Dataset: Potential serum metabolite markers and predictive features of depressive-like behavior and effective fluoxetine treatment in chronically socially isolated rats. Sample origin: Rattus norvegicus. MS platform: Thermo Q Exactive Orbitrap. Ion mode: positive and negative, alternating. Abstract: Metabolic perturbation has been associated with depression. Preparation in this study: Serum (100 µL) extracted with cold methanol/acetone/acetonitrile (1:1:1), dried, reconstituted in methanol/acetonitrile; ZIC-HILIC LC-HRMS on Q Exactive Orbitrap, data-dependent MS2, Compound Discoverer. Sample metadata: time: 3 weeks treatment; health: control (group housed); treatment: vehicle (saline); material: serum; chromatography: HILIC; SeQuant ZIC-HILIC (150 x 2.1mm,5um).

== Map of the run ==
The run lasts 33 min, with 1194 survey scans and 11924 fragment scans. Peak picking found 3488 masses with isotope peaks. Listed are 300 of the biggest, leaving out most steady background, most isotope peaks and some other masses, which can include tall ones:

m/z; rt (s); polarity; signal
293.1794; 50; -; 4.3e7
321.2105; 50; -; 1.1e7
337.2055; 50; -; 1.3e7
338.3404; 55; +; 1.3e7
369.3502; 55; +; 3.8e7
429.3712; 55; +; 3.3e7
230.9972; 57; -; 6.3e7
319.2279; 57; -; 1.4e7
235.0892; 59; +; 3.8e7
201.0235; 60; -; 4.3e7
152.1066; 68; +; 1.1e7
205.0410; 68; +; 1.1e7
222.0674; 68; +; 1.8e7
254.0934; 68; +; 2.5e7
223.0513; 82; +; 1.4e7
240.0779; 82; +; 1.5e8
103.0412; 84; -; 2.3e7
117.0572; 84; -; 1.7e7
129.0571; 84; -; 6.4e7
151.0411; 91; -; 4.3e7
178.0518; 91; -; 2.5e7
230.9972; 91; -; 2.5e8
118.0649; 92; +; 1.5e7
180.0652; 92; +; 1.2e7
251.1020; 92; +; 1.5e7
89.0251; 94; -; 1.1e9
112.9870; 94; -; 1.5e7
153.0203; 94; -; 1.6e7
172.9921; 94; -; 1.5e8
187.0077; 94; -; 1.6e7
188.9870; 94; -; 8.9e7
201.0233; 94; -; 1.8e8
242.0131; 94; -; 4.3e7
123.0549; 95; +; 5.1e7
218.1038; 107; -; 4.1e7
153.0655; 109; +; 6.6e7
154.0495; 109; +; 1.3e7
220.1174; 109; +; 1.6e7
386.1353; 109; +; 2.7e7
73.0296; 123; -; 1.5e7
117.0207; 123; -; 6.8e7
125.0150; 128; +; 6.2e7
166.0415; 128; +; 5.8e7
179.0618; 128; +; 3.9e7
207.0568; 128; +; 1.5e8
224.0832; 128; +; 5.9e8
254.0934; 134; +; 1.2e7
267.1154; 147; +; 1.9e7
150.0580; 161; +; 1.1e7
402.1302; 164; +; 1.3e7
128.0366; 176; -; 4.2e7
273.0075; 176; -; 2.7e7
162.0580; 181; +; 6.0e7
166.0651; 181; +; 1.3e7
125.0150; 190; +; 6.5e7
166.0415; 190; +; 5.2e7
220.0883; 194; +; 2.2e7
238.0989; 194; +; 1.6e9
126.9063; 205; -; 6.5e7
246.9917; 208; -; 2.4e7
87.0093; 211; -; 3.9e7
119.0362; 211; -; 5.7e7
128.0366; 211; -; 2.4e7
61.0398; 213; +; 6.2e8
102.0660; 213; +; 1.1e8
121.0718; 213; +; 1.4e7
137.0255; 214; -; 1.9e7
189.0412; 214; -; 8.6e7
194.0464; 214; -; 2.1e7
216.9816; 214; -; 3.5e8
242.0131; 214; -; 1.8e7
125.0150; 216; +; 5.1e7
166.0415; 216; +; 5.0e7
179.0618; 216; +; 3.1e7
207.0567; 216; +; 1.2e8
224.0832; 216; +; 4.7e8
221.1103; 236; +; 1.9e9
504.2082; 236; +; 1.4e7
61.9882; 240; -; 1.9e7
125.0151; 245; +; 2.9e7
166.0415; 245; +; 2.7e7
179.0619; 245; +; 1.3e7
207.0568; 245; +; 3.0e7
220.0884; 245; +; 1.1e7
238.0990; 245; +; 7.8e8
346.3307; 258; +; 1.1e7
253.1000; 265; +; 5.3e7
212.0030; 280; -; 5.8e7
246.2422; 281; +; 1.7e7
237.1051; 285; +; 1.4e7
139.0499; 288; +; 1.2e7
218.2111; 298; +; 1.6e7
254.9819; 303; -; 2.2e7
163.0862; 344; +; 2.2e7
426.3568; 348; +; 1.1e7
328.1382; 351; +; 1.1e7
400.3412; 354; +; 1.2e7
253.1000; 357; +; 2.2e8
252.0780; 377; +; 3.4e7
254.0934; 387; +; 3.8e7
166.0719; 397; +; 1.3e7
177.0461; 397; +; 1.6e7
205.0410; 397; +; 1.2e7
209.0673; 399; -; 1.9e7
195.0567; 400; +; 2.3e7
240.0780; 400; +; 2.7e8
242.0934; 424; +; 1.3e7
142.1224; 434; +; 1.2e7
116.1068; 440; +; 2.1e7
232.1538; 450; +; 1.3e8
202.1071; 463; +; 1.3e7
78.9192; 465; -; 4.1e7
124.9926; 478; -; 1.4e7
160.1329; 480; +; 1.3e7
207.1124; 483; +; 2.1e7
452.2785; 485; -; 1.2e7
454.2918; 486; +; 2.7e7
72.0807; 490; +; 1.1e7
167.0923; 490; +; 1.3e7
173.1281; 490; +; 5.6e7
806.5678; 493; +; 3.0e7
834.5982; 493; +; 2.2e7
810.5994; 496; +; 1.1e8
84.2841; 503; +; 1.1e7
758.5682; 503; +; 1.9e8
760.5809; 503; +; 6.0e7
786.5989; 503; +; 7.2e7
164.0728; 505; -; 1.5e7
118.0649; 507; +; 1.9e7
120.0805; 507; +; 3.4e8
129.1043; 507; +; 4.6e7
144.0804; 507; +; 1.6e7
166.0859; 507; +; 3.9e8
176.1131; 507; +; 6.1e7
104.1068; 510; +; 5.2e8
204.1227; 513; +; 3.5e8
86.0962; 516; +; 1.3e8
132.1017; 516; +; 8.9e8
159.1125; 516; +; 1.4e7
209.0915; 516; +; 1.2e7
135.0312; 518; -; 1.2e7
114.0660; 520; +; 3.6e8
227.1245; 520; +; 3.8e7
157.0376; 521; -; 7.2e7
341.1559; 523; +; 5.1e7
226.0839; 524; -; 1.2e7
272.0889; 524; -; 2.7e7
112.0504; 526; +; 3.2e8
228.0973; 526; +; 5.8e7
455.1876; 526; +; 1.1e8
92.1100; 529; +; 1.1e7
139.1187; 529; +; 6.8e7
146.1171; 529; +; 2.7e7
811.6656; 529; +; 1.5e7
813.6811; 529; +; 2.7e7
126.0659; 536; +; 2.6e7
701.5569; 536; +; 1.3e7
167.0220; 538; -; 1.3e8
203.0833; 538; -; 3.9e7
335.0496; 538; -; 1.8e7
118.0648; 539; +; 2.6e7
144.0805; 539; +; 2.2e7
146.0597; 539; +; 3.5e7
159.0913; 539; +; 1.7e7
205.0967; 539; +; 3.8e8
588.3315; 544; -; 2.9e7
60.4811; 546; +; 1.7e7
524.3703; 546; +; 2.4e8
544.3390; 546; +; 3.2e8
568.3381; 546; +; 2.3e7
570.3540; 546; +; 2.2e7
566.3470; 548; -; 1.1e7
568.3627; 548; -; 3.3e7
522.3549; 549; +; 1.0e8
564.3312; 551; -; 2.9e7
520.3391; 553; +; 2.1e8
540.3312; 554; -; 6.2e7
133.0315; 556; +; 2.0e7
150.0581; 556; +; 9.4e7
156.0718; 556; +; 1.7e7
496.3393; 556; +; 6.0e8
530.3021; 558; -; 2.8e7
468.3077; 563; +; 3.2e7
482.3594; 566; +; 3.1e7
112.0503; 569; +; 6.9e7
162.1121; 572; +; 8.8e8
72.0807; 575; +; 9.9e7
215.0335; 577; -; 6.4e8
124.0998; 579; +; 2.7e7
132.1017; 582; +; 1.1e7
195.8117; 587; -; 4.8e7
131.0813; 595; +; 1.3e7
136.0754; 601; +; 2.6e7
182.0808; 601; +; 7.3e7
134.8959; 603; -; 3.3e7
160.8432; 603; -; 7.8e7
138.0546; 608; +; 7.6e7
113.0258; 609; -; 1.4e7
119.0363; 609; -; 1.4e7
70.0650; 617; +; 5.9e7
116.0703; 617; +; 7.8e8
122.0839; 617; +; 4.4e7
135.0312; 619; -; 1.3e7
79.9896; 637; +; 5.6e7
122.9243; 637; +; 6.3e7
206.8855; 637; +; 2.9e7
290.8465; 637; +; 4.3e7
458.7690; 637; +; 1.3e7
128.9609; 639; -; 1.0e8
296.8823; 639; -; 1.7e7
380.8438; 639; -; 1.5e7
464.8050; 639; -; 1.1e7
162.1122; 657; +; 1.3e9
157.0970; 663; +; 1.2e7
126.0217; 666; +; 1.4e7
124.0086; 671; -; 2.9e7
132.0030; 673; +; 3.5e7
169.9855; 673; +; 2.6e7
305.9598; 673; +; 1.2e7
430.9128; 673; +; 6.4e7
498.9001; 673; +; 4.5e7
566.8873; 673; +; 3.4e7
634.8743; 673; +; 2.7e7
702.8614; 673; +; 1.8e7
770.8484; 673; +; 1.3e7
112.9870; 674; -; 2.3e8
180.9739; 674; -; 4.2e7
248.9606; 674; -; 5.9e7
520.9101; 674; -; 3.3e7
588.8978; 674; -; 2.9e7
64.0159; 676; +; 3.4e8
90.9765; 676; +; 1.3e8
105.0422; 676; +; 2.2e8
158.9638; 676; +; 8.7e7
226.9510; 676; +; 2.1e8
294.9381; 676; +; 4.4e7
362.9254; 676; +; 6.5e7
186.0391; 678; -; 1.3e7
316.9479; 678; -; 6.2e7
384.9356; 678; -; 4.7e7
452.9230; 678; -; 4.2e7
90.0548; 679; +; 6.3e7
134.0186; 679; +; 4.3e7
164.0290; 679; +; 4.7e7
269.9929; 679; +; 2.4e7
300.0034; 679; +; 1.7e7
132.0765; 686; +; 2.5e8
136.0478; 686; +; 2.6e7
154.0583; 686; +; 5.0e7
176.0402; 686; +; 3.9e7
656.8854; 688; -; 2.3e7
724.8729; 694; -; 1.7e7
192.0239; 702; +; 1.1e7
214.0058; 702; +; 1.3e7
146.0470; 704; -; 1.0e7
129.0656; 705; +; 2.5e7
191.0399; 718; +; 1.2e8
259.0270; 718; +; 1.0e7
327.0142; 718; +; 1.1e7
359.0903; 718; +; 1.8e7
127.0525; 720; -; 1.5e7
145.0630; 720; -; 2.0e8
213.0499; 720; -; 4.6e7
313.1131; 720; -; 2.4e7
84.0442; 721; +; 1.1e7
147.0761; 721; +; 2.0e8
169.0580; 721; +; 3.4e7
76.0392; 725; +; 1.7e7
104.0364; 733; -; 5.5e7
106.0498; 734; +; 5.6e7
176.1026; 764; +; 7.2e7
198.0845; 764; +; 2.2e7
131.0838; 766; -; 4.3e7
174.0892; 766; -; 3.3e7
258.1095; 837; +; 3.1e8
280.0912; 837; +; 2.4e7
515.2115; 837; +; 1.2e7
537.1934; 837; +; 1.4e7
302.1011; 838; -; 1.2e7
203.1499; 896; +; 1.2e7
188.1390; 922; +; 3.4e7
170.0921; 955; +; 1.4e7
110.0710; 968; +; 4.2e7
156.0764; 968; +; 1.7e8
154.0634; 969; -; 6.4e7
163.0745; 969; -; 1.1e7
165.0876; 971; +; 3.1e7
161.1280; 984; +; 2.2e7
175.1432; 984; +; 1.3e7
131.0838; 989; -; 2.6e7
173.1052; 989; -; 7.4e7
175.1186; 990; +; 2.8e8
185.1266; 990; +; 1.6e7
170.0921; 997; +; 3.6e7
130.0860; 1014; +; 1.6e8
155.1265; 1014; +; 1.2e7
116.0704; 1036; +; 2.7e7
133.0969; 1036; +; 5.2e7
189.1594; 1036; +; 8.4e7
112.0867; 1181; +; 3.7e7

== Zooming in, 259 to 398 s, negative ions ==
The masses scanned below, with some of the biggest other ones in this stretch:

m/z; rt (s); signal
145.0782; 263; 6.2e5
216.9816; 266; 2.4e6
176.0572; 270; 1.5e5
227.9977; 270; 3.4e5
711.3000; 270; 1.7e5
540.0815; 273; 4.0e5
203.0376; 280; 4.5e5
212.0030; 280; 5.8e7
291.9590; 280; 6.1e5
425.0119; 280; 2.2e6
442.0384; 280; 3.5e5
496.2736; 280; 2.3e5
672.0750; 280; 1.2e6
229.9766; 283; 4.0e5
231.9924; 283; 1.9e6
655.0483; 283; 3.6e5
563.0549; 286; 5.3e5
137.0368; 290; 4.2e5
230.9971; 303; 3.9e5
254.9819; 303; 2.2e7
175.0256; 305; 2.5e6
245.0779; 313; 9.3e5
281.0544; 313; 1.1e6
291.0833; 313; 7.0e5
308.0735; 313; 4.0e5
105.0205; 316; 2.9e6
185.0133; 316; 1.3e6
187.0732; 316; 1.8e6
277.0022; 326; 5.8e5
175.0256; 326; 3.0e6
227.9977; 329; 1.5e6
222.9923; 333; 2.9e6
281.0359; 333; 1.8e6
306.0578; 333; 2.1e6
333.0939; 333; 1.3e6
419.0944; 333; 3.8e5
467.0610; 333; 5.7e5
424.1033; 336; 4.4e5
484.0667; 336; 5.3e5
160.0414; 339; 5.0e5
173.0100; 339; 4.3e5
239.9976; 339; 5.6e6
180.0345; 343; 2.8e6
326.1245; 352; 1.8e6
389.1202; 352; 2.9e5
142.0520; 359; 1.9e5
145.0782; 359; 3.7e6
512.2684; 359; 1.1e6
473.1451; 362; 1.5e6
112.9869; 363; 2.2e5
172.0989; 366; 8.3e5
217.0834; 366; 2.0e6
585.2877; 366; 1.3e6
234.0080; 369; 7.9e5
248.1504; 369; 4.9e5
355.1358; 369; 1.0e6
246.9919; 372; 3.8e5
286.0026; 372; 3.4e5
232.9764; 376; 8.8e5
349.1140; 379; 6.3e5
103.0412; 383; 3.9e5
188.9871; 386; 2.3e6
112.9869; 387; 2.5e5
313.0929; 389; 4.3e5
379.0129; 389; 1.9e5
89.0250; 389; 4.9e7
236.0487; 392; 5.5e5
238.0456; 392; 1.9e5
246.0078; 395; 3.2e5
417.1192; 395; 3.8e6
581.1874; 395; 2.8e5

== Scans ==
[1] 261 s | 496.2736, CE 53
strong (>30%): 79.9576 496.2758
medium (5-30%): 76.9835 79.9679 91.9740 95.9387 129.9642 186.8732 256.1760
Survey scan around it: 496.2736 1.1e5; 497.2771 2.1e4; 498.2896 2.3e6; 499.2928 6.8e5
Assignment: Tentative composition C26H42NO6S-. A better scan would help confirm this.

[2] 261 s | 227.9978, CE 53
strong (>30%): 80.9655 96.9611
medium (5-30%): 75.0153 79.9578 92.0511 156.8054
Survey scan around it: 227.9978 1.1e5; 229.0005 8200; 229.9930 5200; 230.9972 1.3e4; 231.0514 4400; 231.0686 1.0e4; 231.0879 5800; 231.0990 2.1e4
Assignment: Likely inorganic or metal-containing ion.

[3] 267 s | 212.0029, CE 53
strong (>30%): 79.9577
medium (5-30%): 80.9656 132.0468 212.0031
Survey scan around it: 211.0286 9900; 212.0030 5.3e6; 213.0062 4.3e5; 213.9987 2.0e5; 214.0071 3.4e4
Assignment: Likely inorganic or metal-containing ion.

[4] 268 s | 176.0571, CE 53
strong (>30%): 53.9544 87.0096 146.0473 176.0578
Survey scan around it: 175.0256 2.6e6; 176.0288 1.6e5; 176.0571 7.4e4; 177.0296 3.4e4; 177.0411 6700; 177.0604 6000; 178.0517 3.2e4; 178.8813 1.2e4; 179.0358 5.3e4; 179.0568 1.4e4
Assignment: Tentative composition C7H6N5O-. A better scan would help confirm this. The spectrum may be mixed.

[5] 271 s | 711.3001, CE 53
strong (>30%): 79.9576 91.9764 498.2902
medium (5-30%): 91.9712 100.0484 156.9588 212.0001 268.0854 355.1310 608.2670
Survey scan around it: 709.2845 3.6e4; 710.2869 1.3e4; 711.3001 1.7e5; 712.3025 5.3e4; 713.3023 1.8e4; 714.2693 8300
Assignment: Best formula C33H45FN10O3S2 as [M-H]-; not identified further.
Assigned peaks:
- 608.2670: C31H39FN7OS2-

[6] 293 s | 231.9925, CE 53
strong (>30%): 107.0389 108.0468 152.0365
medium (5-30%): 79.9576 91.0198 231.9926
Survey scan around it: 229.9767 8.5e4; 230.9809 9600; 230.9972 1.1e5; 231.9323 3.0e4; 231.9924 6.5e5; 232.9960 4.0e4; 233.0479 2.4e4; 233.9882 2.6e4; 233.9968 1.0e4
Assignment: Ion C7H6NO6S-, likely [M-H]- of C7H7NO6S; structure open.
Candidates for C7H7NO6S [M-H]-, with the chance of each:
- Nc1cc(C(=O)O)ccc1OS(=O)(=O)O (in silico) (0.06)
- 3-amino-2-hydroxy-5-sulfobenzoic acid, Nc1cc(S(=O)(=O)O)cc(C(=O)O)c1O (0.06)
- Nc1ccc(C(=O)O)cc1OS(=O)(=O)O (in silico) (0.06)
- not listed (0.82)
Assigned peaks:
- 107.0389: C6H5NO-•
- 108.0468: C6H6NO-
- 152.0365: C7H6NO3- (SO3 lost)
- 231.9926: C7H6NO6S- precursor

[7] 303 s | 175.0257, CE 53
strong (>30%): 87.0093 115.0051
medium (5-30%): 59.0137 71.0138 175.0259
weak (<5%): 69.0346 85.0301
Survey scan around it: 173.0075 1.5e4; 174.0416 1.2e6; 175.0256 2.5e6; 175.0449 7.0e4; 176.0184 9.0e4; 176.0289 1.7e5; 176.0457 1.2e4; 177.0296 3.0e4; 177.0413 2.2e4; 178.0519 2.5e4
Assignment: Ion formula C6H7O6-; adduct and structure open.
Assigned peaks:
- 59.0137: C2H3O2-
- 69.0346: C4H5O-
- 71.0138: C3H3O2-
- 85.0301: C4H5O2- (C2H2O4 lost)
- 87.0093: C3H3O3- (C3H4O3 lost)
- 175.0259: C6H7O6- precursor

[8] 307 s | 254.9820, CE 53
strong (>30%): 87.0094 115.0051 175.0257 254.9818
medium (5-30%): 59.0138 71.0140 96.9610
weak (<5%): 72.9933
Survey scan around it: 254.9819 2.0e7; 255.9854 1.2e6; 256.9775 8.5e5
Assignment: Ion C6H7O9S-, likely [M-H]- of C6H8O9S; structure open.
Candidates for C6H8O9S [M-H]-, with the chance of each:
- ascorbic acid 2-sulfate, O=C1OC(C(O)CO)C(O)=C1OS(=O)(=O)O (0.43)
- Ascorbic acid 3-sulfate, O=C1OC(C(O)CO)C(OS(=O)(=O)O)=C1O (0.20)
- not listed (0.37)
Assigned peaks:
- 59.0138: C2H3O2-
- 71.0140: C3H3O2-
- 72.9933: C2HO3-
- 87.0094: C3H3O3-
- 96.9610: HO4S-
- 175.0257: C6H7O6- (SO3 lost)
- 254.9818: C6H7O9S- precursor

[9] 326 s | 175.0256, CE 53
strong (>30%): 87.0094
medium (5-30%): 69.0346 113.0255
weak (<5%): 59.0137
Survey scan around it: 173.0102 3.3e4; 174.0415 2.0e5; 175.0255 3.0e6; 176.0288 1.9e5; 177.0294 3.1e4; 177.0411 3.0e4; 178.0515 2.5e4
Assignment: Ion formula C6H7O6-; adduct and structure open.
Assigned peaks:
- 59.0137: C2H3O2-
- 69.0346: C4H5O-
- 87.0094: C3H3O3- (C3H4O3 lost)
- 113.0255: C5H5O3- (CH2O3 lost)

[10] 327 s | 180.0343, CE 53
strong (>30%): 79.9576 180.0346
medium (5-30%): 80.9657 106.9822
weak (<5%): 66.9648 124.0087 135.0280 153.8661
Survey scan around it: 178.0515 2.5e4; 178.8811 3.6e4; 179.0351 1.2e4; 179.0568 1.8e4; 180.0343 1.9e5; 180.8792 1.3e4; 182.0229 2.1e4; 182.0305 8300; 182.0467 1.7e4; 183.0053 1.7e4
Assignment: Likely inorganic or metal-containing ion.

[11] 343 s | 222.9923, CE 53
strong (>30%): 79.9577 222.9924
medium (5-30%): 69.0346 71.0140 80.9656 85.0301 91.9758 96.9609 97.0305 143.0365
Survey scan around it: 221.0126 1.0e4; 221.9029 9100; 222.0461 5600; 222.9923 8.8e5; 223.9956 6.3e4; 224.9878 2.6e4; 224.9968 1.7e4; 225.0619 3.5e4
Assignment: Ion C6H7O7S-, likely [M-H]- of C6H8O7S; structure open.
Assigned peaks:
- 69.0346: C4H5O-
- 71.0140: C3H3O2-
- 80.9656: HO3S-
- 85.0301: C4H5O2-
- 96.9609: HO4S-
- 97.0305: C5H5O2-
- 222.9924: C6H7O7S- precursor

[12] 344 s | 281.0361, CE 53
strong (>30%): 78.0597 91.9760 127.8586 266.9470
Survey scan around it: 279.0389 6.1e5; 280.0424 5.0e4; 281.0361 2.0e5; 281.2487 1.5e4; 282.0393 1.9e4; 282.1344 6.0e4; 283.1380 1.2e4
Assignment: Likely inorganic or metal-containing ion.

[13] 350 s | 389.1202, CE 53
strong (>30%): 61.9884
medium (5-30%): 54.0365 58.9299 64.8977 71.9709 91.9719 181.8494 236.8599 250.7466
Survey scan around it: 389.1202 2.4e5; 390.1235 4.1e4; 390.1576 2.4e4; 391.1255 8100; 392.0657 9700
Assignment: Tentative formulas, best first: C15H21N2O10-, score 0.09.

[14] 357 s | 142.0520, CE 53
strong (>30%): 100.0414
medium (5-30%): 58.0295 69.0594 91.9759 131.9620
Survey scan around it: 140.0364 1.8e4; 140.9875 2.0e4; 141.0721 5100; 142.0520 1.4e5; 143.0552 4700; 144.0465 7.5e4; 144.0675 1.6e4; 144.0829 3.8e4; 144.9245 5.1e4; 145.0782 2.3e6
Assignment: Tentative composition C6H8NO3-.
Assigned peaks:
- 58.0295: C2H4NO- (C4H4O2 lost)
- 100.0414: C4H6NO2- (C2H2O lost)

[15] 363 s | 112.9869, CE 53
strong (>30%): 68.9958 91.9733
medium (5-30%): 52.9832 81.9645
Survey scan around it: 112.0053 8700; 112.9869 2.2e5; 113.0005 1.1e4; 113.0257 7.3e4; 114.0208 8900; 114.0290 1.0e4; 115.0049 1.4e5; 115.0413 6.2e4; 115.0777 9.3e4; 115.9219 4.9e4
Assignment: Likely inorganic or metal-containing ion.

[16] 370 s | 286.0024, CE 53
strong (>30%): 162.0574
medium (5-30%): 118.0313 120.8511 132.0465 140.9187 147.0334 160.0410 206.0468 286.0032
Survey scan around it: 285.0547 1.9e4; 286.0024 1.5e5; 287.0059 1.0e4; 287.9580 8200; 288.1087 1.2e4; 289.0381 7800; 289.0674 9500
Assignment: Ion formula C10H8NO7S-; adduct and structure open.
Assigned peaks:
- 132.0465: C8H6NO-
- 147.0334: C8H5NO2-•
- 160.0410: C9H6NO2-
- 162.0574: C9H8NO2-
- 206.0468: C10H8NO4- (SO3 lost)
- 286.0032: C10H8NO7S- precursor

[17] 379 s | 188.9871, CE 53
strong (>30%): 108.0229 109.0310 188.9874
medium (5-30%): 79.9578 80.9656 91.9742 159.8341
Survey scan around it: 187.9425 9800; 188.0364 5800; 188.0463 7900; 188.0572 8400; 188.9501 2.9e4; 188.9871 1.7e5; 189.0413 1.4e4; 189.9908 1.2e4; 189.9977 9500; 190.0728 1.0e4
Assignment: Ion formula C6H5O5S-; adduct and structure open.
Assigned peaks:
- 80.9656: HO3S-
- 108.0229: C6H4O2-•
- 188.9874: C6H5O5S- precursor

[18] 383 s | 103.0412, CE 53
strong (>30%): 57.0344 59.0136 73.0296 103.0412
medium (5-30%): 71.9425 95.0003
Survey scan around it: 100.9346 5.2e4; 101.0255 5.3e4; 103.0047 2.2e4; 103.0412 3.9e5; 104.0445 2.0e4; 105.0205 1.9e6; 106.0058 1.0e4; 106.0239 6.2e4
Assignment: Not annotated.

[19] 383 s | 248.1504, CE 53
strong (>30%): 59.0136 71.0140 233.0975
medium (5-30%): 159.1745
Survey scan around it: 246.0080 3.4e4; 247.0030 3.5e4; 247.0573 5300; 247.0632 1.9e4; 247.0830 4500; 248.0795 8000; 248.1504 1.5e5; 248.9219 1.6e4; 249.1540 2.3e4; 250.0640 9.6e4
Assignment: Tentative composition C11H22NO5-. A better scan would help confirm this.
Assigned peaks:
- 59.0136: C2H3O2-
- 71.0140: C3H3O2-

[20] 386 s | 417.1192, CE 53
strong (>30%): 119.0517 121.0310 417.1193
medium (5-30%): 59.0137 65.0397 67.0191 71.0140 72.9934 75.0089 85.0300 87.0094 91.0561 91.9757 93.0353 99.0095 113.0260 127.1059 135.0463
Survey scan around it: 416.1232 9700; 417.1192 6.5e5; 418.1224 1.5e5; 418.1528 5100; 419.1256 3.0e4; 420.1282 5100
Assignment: Tentative composition C21H21O9-.
Candidates for C21H22O9 [M-H]-, with the chance of each:
- Equol 7-O-glucuronide, O=C(O)C1OC(Oc2ccc3c(c2)OCC(c2ccc(O)cc2)C3)C(O)C(O)C1O (0.24)
- not listed (0.76)
Assigned peaks:
- 59.0137: C2H3O2-
- 65.0397: C5H5-
- 67.0191: C4H3O-
- 71.0140: C3H3O2-
- 72.9934: C2HO3-
- 75.0089: C2H3O3-
- 85.0300: C4H5O2-
- 87.0094: C3H3O3-
- 91.0561: C7H7-
- 93.0353: C6H5O-
- 99.0095: C4H3O3-
- 135.0463: C8H7O2-
- 417.1193: C21H21O9- precursor

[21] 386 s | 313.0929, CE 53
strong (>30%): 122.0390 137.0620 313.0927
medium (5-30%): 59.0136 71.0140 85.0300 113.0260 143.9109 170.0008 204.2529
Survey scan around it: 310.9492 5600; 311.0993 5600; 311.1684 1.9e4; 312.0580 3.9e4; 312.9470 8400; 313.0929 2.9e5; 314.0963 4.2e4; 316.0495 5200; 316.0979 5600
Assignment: Ion C14H17O8-, likely [M-H]- of C14H18O8; structure open.
Assigned peaks:
- 59.0136: C2H3O2-
- 71.0140: C3H3O2-
- 85.0300: C4H5O2-
- 137.0620: C8H9O2-
- 313.0927: C14H17O8- precursor

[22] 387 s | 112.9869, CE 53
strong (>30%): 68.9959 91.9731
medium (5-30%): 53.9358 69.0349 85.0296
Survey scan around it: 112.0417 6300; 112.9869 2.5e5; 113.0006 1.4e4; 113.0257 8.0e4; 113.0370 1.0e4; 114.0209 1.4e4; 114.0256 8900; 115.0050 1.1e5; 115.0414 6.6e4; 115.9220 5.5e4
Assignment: No confident match or formula.

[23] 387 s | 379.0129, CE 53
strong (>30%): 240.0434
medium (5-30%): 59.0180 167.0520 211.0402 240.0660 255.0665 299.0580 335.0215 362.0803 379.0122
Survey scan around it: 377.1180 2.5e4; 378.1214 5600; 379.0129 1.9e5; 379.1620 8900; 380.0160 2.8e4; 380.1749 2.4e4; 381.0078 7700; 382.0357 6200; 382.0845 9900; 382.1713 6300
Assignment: Ion C16H11O9S-, likely [M-H]- of C16H12O9S; structure open.
Assigned peaks:
- 211.0402: C13H7O3-
- 240.0434: C14H8O4-•
- 255.0665: C15H11O4-
- 299.0580: C16H11O6- (SO3 lost)
- 379.0122: C16H11O9S- precursor

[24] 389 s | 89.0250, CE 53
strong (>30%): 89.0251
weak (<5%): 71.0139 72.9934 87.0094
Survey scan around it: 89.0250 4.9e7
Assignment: Ion C3H5O3-, likely [M-H]- of C3H6O3; structure open.
Candidates for C3H6O3 [M-H]-, with the chance of each:
- Lactic acid, CC(O)C(=O)O (0.12)
- 1,1-dihydroxypropan-2-one, CC(=O)C(O)O (0.08)
- Dihydroxyacetone, O=C(CO)CO (0.06)
- prop-2-ene-1,1,2-triol, C=C(O)C(O)O (0.05)
- 3,3-dihydroxypropanal, O=CCC(O)O (0.04)
- not listed (0.65)
Assigned peaks:
- 71.0139: C3H3O2- (H2O lost)
- 72.9934: C2HO3- (CH4 lost)
- 89.0251: C3H5O3- precursor

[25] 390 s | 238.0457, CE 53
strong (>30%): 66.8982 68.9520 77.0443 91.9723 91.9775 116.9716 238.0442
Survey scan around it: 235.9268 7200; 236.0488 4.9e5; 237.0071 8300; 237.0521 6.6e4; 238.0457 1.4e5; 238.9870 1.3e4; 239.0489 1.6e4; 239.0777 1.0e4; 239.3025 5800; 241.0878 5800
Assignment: Likely inorganic or metal-containing ion.

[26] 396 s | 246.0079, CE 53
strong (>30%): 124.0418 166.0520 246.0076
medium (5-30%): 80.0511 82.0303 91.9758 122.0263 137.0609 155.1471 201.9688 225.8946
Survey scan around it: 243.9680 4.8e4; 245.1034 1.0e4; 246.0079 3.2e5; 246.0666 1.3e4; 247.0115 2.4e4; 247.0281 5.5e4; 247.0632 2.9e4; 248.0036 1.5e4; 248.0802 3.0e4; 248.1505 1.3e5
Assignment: Tentative composition C8H8NO6S-.
Candidates for C8H9NO6S [M-H]-, with the chance of each:
- CC(=O)Nc1cc(O)cc(OS(=O)(=O)O)c1 (in silico) (0.20)
- not listed (0.80)
Assigned peaks:
- 80.0511: C5H6N-
- 82.0303: C4H4NO-
- 166.0520: C8H8NO3- (SO3 lost)
- 246.0076: C8H8NO6S- precursor

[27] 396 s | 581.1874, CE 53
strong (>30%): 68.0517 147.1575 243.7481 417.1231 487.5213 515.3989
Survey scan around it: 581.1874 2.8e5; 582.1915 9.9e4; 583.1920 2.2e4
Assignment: Tentative composition C27H33O14-. A better scan would help confirm this. Much of the strong signal is not assigned to this ion.

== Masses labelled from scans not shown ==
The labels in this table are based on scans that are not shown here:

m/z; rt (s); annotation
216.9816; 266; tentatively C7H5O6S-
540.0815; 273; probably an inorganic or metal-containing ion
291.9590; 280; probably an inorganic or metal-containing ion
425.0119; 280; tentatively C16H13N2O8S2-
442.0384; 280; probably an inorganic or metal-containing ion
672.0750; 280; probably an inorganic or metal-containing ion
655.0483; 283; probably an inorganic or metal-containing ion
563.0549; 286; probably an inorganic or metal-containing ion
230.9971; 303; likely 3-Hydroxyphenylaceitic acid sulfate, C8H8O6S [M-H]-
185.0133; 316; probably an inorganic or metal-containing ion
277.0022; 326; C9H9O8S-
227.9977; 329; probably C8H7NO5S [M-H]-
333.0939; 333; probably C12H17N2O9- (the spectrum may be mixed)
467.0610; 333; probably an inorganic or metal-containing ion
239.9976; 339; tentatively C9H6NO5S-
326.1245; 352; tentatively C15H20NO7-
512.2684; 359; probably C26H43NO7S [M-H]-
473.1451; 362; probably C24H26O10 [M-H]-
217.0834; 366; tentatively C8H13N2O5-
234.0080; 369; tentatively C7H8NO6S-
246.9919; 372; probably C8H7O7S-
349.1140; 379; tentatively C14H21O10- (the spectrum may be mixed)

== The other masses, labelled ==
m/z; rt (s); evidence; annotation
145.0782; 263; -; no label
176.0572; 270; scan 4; tentatively C7H6N5O- (the spectrum may be mixed)
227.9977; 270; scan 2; probably an inorganic or metal-containing ion
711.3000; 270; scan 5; probably C33H45FN10O3S2 [M-H]-
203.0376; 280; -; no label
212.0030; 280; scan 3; probably an inorganic or metal-containing ion
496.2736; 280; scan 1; tentatively C26H42NO6S-
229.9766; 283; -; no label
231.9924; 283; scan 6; probably C7H7NO6S [M-H]-
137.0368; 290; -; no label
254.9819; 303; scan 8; probably C6H8O9S [M-H]-
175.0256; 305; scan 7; C6H7O6-
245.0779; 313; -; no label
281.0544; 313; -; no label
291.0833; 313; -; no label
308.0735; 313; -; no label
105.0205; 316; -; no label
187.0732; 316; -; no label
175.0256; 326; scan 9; C6H7O6-
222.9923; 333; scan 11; probably C6H8O7S [M-H]-
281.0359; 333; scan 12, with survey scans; probably an isotope peak of 279.0389
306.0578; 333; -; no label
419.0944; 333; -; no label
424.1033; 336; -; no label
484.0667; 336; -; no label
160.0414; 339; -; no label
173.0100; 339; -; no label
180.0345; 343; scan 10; probably an inorganic or metal-containing ion
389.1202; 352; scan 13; no label
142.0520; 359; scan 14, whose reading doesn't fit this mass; no label
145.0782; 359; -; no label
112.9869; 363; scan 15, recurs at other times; probably an inorganic or metal-containing ion (perhaps background, or a peak's tail)
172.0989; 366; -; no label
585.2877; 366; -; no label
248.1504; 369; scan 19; tentatively C11H22NO5-
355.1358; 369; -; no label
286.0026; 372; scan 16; C10H8NO7S-
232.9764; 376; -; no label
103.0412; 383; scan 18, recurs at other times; no label (perhaps background, or a peak's tail)
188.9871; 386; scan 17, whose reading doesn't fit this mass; no label
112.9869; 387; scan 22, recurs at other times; no label (perhaps background, or a peak's tail)
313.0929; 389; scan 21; probably C14H18O8 [M-H]-
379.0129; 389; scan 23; probably C16H12O9S [M-H]-
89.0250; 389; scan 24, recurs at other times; probably C3H6O3 [M-H]- (perhaps background, or a peak's tail)
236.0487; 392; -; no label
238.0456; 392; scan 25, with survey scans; probably an isotope peak of 236.0487
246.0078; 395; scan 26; tentatively C8H8NO6S-
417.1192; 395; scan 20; tentatively C21H21O9-
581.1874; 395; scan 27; tentatively C27H33O14- (the spectrum may be mixed)